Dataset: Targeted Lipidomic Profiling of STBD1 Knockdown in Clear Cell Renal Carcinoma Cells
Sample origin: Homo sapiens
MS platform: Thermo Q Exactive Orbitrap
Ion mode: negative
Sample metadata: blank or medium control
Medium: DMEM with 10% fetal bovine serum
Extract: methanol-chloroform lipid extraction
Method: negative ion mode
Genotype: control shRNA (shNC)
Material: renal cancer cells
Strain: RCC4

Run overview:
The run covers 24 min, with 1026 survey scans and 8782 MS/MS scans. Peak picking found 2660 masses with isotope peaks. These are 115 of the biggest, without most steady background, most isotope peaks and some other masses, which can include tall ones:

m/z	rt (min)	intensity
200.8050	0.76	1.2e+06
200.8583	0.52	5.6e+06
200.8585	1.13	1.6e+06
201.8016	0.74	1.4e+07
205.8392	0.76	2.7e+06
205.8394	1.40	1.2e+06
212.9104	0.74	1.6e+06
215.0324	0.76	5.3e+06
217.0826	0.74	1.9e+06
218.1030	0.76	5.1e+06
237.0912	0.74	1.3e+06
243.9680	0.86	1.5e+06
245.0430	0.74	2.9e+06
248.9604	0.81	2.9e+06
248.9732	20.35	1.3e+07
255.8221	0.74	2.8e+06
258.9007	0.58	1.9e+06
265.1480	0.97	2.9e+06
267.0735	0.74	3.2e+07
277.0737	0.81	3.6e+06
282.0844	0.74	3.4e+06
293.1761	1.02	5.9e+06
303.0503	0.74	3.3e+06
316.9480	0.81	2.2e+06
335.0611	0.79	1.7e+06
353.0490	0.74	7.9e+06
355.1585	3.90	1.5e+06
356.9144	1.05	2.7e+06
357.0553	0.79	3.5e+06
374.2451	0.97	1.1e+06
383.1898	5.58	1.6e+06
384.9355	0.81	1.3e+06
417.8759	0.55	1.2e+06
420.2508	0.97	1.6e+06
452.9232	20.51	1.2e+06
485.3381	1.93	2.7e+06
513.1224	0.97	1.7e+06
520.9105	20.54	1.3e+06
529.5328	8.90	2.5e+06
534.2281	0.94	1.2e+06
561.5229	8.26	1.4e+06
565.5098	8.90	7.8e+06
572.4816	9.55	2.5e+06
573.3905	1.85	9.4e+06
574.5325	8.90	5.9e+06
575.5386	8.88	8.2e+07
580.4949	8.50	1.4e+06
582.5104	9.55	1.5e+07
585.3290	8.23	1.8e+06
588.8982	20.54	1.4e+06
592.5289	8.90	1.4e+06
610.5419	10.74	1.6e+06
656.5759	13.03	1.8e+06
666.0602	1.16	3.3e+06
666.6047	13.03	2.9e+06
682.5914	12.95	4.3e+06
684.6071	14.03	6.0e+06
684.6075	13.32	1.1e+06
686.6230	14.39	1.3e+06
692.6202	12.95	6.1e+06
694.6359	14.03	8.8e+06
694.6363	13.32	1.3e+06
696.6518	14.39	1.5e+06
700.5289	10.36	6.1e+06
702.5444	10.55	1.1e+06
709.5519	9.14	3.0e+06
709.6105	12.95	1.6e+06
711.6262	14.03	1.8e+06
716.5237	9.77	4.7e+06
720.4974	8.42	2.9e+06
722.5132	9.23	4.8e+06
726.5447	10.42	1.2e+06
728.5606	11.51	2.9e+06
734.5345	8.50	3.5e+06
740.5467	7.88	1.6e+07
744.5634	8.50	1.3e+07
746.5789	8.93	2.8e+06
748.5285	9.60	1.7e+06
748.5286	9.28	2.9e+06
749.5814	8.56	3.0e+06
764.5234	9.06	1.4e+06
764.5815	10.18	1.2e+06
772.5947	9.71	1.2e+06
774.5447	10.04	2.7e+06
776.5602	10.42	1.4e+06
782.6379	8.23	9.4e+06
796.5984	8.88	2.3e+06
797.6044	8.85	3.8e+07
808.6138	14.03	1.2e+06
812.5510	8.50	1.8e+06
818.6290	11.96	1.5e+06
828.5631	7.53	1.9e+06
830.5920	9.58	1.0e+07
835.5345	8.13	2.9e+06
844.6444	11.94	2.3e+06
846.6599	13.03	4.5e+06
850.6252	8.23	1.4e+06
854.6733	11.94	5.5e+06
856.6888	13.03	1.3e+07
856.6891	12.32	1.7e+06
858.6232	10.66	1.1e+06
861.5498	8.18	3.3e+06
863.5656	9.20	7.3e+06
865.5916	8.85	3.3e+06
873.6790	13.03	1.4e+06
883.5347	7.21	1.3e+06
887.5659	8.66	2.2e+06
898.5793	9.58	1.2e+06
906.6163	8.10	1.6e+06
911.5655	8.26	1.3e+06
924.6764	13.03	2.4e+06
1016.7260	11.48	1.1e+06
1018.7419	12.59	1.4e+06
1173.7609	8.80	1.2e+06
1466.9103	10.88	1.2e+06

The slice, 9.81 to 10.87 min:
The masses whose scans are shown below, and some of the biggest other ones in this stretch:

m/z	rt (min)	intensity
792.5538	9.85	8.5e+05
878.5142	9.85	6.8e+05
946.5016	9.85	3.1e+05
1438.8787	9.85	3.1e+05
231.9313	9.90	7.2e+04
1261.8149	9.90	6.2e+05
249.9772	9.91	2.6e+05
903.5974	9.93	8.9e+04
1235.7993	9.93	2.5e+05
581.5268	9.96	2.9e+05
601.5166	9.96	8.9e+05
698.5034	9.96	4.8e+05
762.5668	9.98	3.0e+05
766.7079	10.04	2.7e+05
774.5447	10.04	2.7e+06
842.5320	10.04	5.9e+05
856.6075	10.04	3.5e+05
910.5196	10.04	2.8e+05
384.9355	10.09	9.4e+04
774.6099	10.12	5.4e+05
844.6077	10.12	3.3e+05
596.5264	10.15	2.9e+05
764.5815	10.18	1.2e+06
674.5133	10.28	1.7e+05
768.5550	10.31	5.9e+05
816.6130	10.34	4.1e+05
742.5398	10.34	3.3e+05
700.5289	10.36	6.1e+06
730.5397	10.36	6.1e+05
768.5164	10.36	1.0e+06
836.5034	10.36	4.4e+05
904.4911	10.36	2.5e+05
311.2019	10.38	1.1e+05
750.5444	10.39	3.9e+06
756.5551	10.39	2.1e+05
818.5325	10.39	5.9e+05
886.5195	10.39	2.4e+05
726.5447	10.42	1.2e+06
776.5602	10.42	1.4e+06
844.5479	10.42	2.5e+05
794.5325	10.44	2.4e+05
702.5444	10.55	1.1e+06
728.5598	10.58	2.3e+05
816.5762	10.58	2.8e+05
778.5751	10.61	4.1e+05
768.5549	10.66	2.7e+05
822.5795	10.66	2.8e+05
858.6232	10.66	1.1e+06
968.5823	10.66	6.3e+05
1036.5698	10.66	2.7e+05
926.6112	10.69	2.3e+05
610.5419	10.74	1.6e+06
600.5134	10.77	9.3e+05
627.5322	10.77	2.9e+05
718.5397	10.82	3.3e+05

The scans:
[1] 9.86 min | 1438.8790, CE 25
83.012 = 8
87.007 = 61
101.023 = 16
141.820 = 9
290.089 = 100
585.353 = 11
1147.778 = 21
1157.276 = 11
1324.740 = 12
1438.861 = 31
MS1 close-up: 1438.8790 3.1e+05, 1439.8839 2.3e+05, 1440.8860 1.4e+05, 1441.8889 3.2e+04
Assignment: Tentatively GM2 d20:1/20:0, CCCCCCCCCCCCCCCC=CC(O)C(COC1OC(CO)C(OC2OC(CO)C(OC3OC(CO)C(O)C(O)C3NC(C)=O)C(OC3(C(=O)O)CC(O)C(NC(C)=O)C(C(O)C(O)CO)O3)C2O)C(O)C1O)NC(=O)CCCCCCCCCCCCCCCCCCC or a related isomer (C71H129N3O26, [M-H]-). Estimated probability 0.52.
Annotated peaks:
- 1324.740: C63H110N3O26-
- 290.089: C11H16NO8-

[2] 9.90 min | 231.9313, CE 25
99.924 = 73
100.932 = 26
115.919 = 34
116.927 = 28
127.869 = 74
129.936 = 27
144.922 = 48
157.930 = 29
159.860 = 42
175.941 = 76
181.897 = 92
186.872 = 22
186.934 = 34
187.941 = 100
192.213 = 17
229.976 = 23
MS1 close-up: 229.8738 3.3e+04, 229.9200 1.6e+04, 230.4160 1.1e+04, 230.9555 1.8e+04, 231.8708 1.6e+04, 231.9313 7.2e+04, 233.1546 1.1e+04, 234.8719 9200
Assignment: Reads as inorganic or metal-containing ion. Estimated probability 0.80.

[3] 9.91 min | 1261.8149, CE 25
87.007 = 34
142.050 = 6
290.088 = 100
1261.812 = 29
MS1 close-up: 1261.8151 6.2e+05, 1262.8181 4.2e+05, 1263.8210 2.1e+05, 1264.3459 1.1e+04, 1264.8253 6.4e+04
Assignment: Likely formula C65H118N2O21 ([M-H]-, ion C65H117N2O21-). Estimated probability 0.89. Class: Sphingolipids.
Ranked candidates for C65H118N2O21 [M-H]-:
- GM3 d18:1/24:1, CCCCCCCCC=CCCCCCCCCCCCCCC(=O)NC(COC1OC(CO)C(OC2OC(CO)C(O)C(OC3(C(=O)O)CC(O)C(NC(C)=O)C(C(O)C(O)CO)O3)C2O)C(O)C1O)C(O)C=CCCCCCCCCCCCCC, p=18%
- GM3 d20:1/22:1, CCCCCCCCC=CCCCCCCCCCCCC(=O)NC(COC1OC(CO)C(OC2OC(CO)C(O)C(OC3(C(=O)O)CC(O)C(NC(C)=O)C(C(O)C(O)CO)O3)C2O)C(O)C1O)C(O)C=CCCCCCCCCCCCCCCC, p=12%
- CCCCCCC=CCCCCCCCCCC(=O)NC(COC1OC(CO)C(OC2OC(CO)C(O)C(OC3(C(=O)O)CC(O)C(NC(C)=O)C(C(O)C(O)CO)O3)C2O)C(O)C1O)C(O)C=CCCCCCCCCCCCCCCCCCCC, p=4%
- other, p=66%
Annotated peaks:
- 1261.812: precursor
- 290.088: C11H16NO8-

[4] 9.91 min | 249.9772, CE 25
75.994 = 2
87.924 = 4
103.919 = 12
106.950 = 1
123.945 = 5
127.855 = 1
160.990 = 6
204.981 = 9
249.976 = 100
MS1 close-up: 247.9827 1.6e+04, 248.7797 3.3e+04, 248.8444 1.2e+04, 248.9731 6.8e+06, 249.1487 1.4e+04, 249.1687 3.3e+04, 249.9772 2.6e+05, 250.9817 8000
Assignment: Reads as inorganic or metal-containing ion. Estimated probability 0.80.

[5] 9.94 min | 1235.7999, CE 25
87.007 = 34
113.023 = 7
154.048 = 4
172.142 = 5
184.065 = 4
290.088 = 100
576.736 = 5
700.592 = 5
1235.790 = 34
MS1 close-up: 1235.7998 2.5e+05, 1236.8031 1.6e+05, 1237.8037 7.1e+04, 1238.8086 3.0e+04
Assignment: Best ion formula, uncertain: C63H115N2O21-. This scan alone may not settle the call. Estimated probability 0.70.
Ranked candidates for C63H116N2O21 [M-H]-:
- GM3 d18:1/22:0, CCCCCCCCCCCCCC=CC(O)C(COC1OC(CO)C(OC2OC(CO)C(O)C(OC3(C(=O)O)CC(O)C(NC(C)=O)C(C(O)C(O)CO)O3)C2O)C(O)C1O)NC(=O)CCCCCCCCCCCCCCCCCCCCC, p=24%
- GM3 d20:1/20:0, CCCCCCCCCCCCCCCC=CC(O)C(COC1OC(CO)C(OC2OC(CO)C(O)C(OC3(C(=O)O)CC(O)C(NC(C)=O)C(C(O)C(O)CO)O3)C2O)C(O)C1O)NC(=O)CCCCCCCCCCCCCCCCCCC, p=7%
- GM3 d18:0/22:1, CCCCCCCCC=CCCCCCCCCCCCC(=O)NC(COC1OC(CO)C(OC2OC(CO)C(O)C(OC3(C(=O)O)CC(O)C(NC(C)=O)C(C(O)C(O)CO)O3)C2O)C(O)C1O)C(O)CCCCCCCCCCCCCCC, p=5%
- GM3 d20:0/20:1, CCCCCCCCC=CCCCCCCCCCC(=O)NC(COC1OC(CO)C(OC2OC(CO)C(O)C(OC3(C(=O)O)CC(O)C(NC(C)=O)C(C(O)C(O)CO)O3)C2O)C(O)C1O)C(O)CCCCCCCCCCCCCCCCC, p=4%
- other, p=60%
Annotated peaks:
- 1235.790: precursor
- 290.088: C11H16NO8-

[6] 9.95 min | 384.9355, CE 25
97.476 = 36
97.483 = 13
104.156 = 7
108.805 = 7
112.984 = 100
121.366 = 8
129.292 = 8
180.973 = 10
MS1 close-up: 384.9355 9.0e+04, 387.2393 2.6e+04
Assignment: Reads as salt cluster ion (C6O6F9Na2-). Estimated probability 0.96.

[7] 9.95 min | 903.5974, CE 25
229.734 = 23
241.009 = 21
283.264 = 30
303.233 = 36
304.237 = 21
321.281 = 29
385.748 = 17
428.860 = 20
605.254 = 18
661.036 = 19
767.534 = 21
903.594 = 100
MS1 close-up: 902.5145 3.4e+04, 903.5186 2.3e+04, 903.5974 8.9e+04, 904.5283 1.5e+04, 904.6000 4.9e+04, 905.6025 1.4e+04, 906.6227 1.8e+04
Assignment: A weak lead: PI 39:2, C48H89O13P, [M-H]-.

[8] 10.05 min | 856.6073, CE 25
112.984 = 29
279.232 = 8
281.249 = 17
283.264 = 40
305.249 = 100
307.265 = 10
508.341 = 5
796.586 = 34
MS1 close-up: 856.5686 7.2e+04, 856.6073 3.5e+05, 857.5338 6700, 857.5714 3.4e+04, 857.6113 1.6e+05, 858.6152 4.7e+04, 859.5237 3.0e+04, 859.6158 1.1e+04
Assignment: Fragments are those of a phosphatidylcholine. Mass fits PC 18:0_20:3, C46H86NO8P, as [M+HCOO]-. Double-bond positions are not determined.
Annotated peaks:
- 796.586: C45H83NO8P- (loss of C2H4O2)
- 508.341: C25H51NO7P-
- 307.265: C20H35O2-
- 305.249: C20H33O2-
- 283.264: C18H35O2-
- 281.249: C18H33O2-
- 279.232: C18H31O2-

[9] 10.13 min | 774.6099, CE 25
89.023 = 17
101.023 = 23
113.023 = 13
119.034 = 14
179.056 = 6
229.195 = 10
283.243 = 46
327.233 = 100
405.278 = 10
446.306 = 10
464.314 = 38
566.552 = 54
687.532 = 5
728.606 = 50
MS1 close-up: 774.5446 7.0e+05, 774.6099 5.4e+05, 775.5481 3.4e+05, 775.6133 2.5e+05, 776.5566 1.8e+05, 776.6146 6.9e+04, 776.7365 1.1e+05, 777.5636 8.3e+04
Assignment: Ion formula C43H84NO10-; adduct and structure open. Estimated probability 0.97. Class: Sphingolipids.
Annotated peaks:
- 728.606: C42H82NO8- (loss of CH2O2)
- 566.552: C36H72NO3-
- 327.233: C22H31O2-
- 283.243: C21H31-
- 229.195: C17H25-
- 179.056: C6H11O6-

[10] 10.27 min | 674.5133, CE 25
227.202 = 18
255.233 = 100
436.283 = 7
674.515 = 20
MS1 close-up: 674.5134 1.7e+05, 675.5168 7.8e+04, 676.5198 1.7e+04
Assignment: Likely formula C37H74NO7P ([M-H]-, ion C37H73NO7P-). Estimated probability 0.95. Class: Glycerophospholipids.
Annotated peaks:
- 674.515: precursor
- 436.283: C21H43NO6P-
- 255.233: C16H31O2-
- 227.202: C14H27O2-

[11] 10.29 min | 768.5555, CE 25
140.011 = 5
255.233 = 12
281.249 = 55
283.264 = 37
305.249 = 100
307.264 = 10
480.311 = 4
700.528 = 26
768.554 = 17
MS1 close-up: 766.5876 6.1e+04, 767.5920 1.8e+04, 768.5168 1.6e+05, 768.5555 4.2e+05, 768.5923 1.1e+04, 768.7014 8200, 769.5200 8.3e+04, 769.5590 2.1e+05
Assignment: Level 3: PE 18:0_20:3 | C43H80NO8P | [M-H]-.
Annotated peaks:
- 768.554: precursor
- 700.528: C39H75NO7P- (loss of C4H4O)
- 307.264: C20H35O2-
- 305.249: C20H33O2-
- 283.264: C18H35O2-
- 281.249: C18H33O2-
- 255.233: C16H31O2-

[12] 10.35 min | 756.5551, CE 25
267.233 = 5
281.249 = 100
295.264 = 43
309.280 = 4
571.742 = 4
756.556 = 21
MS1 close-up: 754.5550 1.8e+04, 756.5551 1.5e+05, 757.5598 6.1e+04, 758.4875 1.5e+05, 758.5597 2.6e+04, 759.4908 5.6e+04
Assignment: Likely formula C42H80NO8P ([M-H]-, ion C42H79NO8P-). Estimated probability 0.96. Class: Glycerophospholipids.
Annotated peaks:
- 756.556: precursor
- 309.280: C20H37O2-
- 295.264: C19H35O2-
- 281.249: C18H33O2-
- 267.233: C17H31O2-

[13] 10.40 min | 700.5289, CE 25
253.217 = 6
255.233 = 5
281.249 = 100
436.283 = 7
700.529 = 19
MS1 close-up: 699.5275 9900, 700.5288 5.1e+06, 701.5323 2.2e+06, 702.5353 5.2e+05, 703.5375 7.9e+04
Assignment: Ion formula C39H75NO7P-; adduct and structure open. Estimated probability 1.00. Class: Glycerophospholipids.
Annotated peaks:
- 700.529: precursor
- 436.283: C21H43NO6P-
- 281.249: C18H33O2-
- 255.233: C16H31O2-
- 253.217: C16H29O2-

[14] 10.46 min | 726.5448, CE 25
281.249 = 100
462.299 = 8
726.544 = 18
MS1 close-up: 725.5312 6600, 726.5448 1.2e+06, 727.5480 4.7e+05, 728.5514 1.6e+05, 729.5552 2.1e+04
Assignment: Lipid PE O-36:3 (C41H78NO7P, [M-H]-); chains and positions are not fixed. Estimated probability 0.98.
Annotated peaks:
- 726.544: precursor
- 462.299: C23H45NO6P-
- 281.249: C18H33O2-

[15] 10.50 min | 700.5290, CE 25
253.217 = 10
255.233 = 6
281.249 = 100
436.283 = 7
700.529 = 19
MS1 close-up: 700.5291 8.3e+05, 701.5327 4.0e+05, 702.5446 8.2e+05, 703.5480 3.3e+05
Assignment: Ion formula C39H75NO7P-; adduct and structure open. Estimated probability 1.00. Class: Glycerophospholipids.
Annotated peaks:
- 700.529: precursor
- 436.283: C21H43NO6P-
- 281.249: C18H33O2-
- 255.233: C16H31O2-
- 253.217: C16H29O2-

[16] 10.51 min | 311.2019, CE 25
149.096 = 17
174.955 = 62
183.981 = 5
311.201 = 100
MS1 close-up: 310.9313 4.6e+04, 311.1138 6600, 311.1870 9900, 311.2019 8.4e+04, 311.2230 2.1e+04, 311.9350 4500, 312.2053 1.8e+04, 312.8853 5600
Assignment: Best ion formula, uncertain: C21H27O2-. This scan alone may not settle the call.

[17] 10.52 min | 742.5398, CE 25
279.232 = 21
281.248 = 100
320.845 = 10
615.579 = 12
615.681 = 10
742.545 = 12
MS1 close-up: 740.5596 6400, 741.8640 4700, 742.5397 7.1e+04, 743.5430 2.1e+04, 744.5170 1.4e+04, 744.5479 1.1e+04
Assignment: Likely formula C41H78NO8P ([M-H]-, ion C41H77NO8P-). Estimated probability 0.81. Class: Glycerophospholipids.
Annotated peaks:
- 742.545: precursor
- 281.248: C18H33O2-

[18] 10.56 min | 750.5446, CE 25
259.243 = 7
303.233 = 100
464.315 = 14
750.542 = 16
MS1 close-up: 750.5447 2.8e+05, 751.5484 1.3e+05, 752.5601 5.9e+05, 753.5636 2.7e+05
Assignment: Likely formula C43H78NO7P ([M-H]-, ion C43H77NO7P-). Estimated probability 0.97. Class: Glycerophospholipids.
Annotated peaks:
- 750.542: precursor
- 464.315: C23H47NO6P-
- 303.233: C20H31O2-
- 259.243: C19H31-

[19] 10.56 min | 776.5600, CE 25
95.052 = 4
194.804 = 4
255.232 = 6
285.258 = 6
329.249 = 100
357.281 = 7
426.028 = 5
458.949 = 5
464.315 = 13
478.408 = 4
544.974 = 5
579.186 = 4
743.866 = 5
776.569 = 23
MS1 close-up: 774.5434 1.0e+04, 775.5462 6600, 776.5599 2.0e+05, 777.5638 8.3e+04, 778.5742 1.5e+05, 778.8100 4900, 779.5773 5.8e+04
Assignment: Likely formula C45H80NO7P ([M-H]-, ion C45H79NO7P-). Estimated probability 0.97. Class: Glycerophospholipids.
Annotated peaks:
- 464.315: C23H47NO6P-
- 329.249: C22H33O2-
- 255.232: C16H31O2-

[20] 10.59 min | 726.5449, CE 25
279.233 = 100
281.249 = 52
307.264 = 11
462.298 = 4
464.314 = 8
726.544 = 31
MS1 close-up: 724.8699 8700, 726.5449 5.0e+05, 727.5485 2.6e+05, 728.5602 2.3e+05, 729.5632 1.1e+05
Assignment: Ion formula C41H77NO7P-; adduct and structure open. Estimated probability 0.99. Class: Glycerophospholipids.
Annotated peaks:
- 726.544: precursor
- 464.314: C23H47NO6P-
- 462.298: C23H45NO6P-
- 307.264: C20H35O2-
- 281.249: C18H33O2-
- 279.233: C18H31O2-

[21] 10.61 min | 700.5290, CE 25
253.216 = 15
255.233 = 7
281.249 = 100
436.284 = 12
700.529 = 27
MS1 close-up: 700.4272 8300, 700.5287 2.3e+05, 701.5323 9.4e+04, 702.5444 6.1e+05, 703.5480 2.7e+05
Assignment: Likely formula C39H76NO7P ([M-H]-, ion C39H75NO7P-). Estimated probability 0.97. Class: Glycerophospholipids.
Annotated peaks:
- 700.529: precursor
- 436.284: C21H43NO6P-
- 281.249: C18H33O2-
- 255.233: C16H31O2-
- 253.216: C16H29O2-

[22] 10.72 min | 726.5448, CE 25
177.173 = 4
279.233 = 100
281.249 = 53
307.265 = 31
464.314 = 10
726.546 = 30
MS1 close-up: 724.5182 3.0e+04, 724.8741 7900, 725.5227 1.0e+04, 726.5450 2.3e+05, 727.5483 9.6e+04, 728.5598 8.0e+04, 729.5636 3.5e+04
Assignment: Likely formula C41H78NO7P ([M-H]-, ion C41H77NO7P-). Estimated probability 0.98. Class: Glycerophospholipids.
Annotated peaks:
- 726.546: precursor
- 464.314: C23H47NO6P-
- 307.265: C20H35O2-
- 281.249: C18H33O2-
- 279.233: C18H31O2-

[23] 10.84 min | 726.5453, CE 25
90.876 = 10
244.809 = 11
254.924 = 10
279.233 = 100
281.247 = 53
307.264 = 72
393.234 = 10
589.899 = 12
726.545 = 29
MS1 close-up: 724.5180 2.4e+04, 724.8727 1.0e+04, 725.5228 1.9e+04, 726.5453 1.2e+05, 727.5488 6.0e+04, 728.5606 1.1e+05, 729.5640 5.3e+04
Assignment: Likely formula C41H78NO7P ([M-H]-, ion C41H77NO7P-). Estimated probability 0.96. Class: Glycerophospholipids.
Annotated peaks:
- 726.545: precursor
- 307.264: C20H35O2-
- 279.233: C18H31O2-

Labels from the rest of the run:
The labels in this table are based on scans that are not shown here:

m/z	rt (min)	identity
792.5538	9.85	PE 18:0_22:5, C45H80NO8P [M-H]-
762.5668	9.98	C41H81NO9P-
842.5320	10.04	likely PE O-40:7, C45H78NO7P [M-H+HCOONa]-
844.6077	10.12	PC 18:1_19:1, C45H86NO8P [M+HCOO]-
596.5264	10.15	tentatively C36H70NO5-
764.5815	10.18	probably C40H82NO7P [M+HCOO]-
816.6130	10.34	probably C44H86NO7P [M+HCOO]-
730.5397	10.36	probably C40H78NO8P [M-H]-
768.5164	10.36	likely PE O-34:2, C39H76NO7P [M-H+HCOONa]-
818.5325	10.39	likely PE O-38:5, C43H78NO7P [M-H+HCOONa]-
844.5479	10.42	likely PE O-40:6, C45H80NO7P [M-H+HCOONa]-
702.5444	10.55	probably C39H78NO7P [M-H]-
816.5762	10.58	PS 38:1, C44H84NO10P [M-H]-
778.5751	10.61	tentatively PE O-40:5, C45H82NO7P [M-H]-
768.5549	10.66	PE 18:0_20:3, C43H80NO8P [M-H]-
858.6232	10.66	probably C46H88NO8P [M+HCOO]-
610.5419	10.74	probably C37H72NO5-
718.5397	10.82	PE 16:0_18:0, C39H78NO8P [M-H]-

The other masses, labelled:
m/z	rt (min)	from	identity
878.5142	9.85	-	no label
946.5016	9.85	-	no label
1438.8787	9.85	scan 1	tentatively GM2 d20:1/20:0 or an isomer, C71H129N3O26 [M-H]-
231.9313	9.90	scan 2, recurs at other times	probably an inorganic or metal-containing ion (perhaps background, or a peak's tail)
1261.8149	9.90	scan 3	probably C65H118N2O21 [M-H]-
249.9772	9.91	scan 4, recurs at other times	probably an inorganic or metal-containing ion (perhaps background, or a peak's tail)
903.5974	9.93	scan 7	tentatively PI 39:2, C48H89O13P [M-H]-
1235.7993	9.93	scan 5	tentatively C63H115N2O21-
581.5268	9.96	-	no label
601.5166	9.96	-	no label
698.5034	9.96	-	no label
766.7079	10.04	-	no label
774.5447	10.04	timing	probably [M-H]- of the molecule that gives 842.5320 (likely PE O-40:7)
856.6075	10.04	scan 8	PC 18:0_20:3, C46H86NO8P [M+HCOO]-
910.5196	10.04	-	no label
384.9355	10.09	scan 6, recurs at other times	probably a salt cluster ion (perhaps background, or a peak's tail)
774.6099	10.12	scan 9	C43H84NO10-
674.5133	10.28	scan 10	probably C37H74NO7P [M-H]-
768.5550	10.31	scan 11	PE 18:0_20:3, C43H80NO8P [M-H]-
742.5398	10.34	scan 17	probably C41H78NO8P [M-H]-
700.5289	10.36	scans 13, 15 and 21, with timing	probably [M-H]- of the molecule that gives 768.5164 (likely PE O-34:2)
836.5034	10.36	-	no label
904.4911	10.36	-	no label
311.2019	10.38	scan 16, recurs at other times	tentatively C21H27O2- (perhaps background, or a peak's tail)
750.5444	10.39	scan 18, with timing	probably [M-H]- of the molecule that gives 818.5325 (likely PE O-38:5)
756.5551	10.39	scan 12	probably C42H80NO8P [M-H]-
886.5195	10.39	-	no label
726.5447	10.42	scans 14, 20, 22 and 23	PE O-36:3, C41H78NO7P [M-H]-
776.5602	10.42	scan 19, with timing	probably [M-H]- of the molecule that gives 844.5479 (likely PE O-40:6)
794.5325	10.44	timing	probably [M-H+HCOONa]- of the molecule that gives 726.5447 (PE O-36:3)
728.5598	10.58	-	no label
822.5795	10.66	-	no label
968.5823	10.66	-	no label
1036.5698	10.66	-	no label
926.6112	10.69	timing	probably [M+HCOO+HCOONa]- of the molecule that gives 858.6232 (C46H88NO8P)
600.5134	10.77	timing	probably [M+Cl]- of the molecule that gives 610.5419 (C36H71NO3)
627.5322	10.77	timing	probably [M+NO3]- of the molecule that gives 610.5419 (C36H71NO3)

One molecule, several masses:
- At 10.04 min, 2 masses probably come from one molecule, likely PE O-40:7 (C45H78NO7P): 842.5320 [M-H+HCOONa]- and 774.5447 [M-H]-.
- At 10.36 min, 2 masses probably come from one molecule, likely PE O-34:2 (C39H76NO7P): 768.5164 [M-H+HCOONa]- and 700.5289 [M-H]-.
- At 10.39 min, 2 masses probably come from one molecule, likely PE O-38:5 (C43H78NO7P): 818.5325 [M-H+HCOONa]- and 750.5444 [M-H]-.
- At 10.42 min, 2 masses probably come from one molecule, PE O-36:3 (C41H78NO7P): 726.5447 [M-H]- and 794.5325 [M-H+HCOONa]-.
- At 10.42 min, 2 masses probably come from one molecule, likely PE O-40:6 (C45H80NO7P): 844.5479 [M-H+HCOONa]- and 776.5602 [M-H]-.
- At 10.66 min, 2 masses probably come from one molecule, C46H88NO8P: 858.6232 [M+HCOO]- and 926.6112 [M+HCOO+HCOONa]-.
- At 10.74 min, 3 masses probably come from one molecule, C36H71NO3: 610.5419 [M+HCOO]-, 600.5134 [M+Cl]- and 627.5322 [M+NO3]-.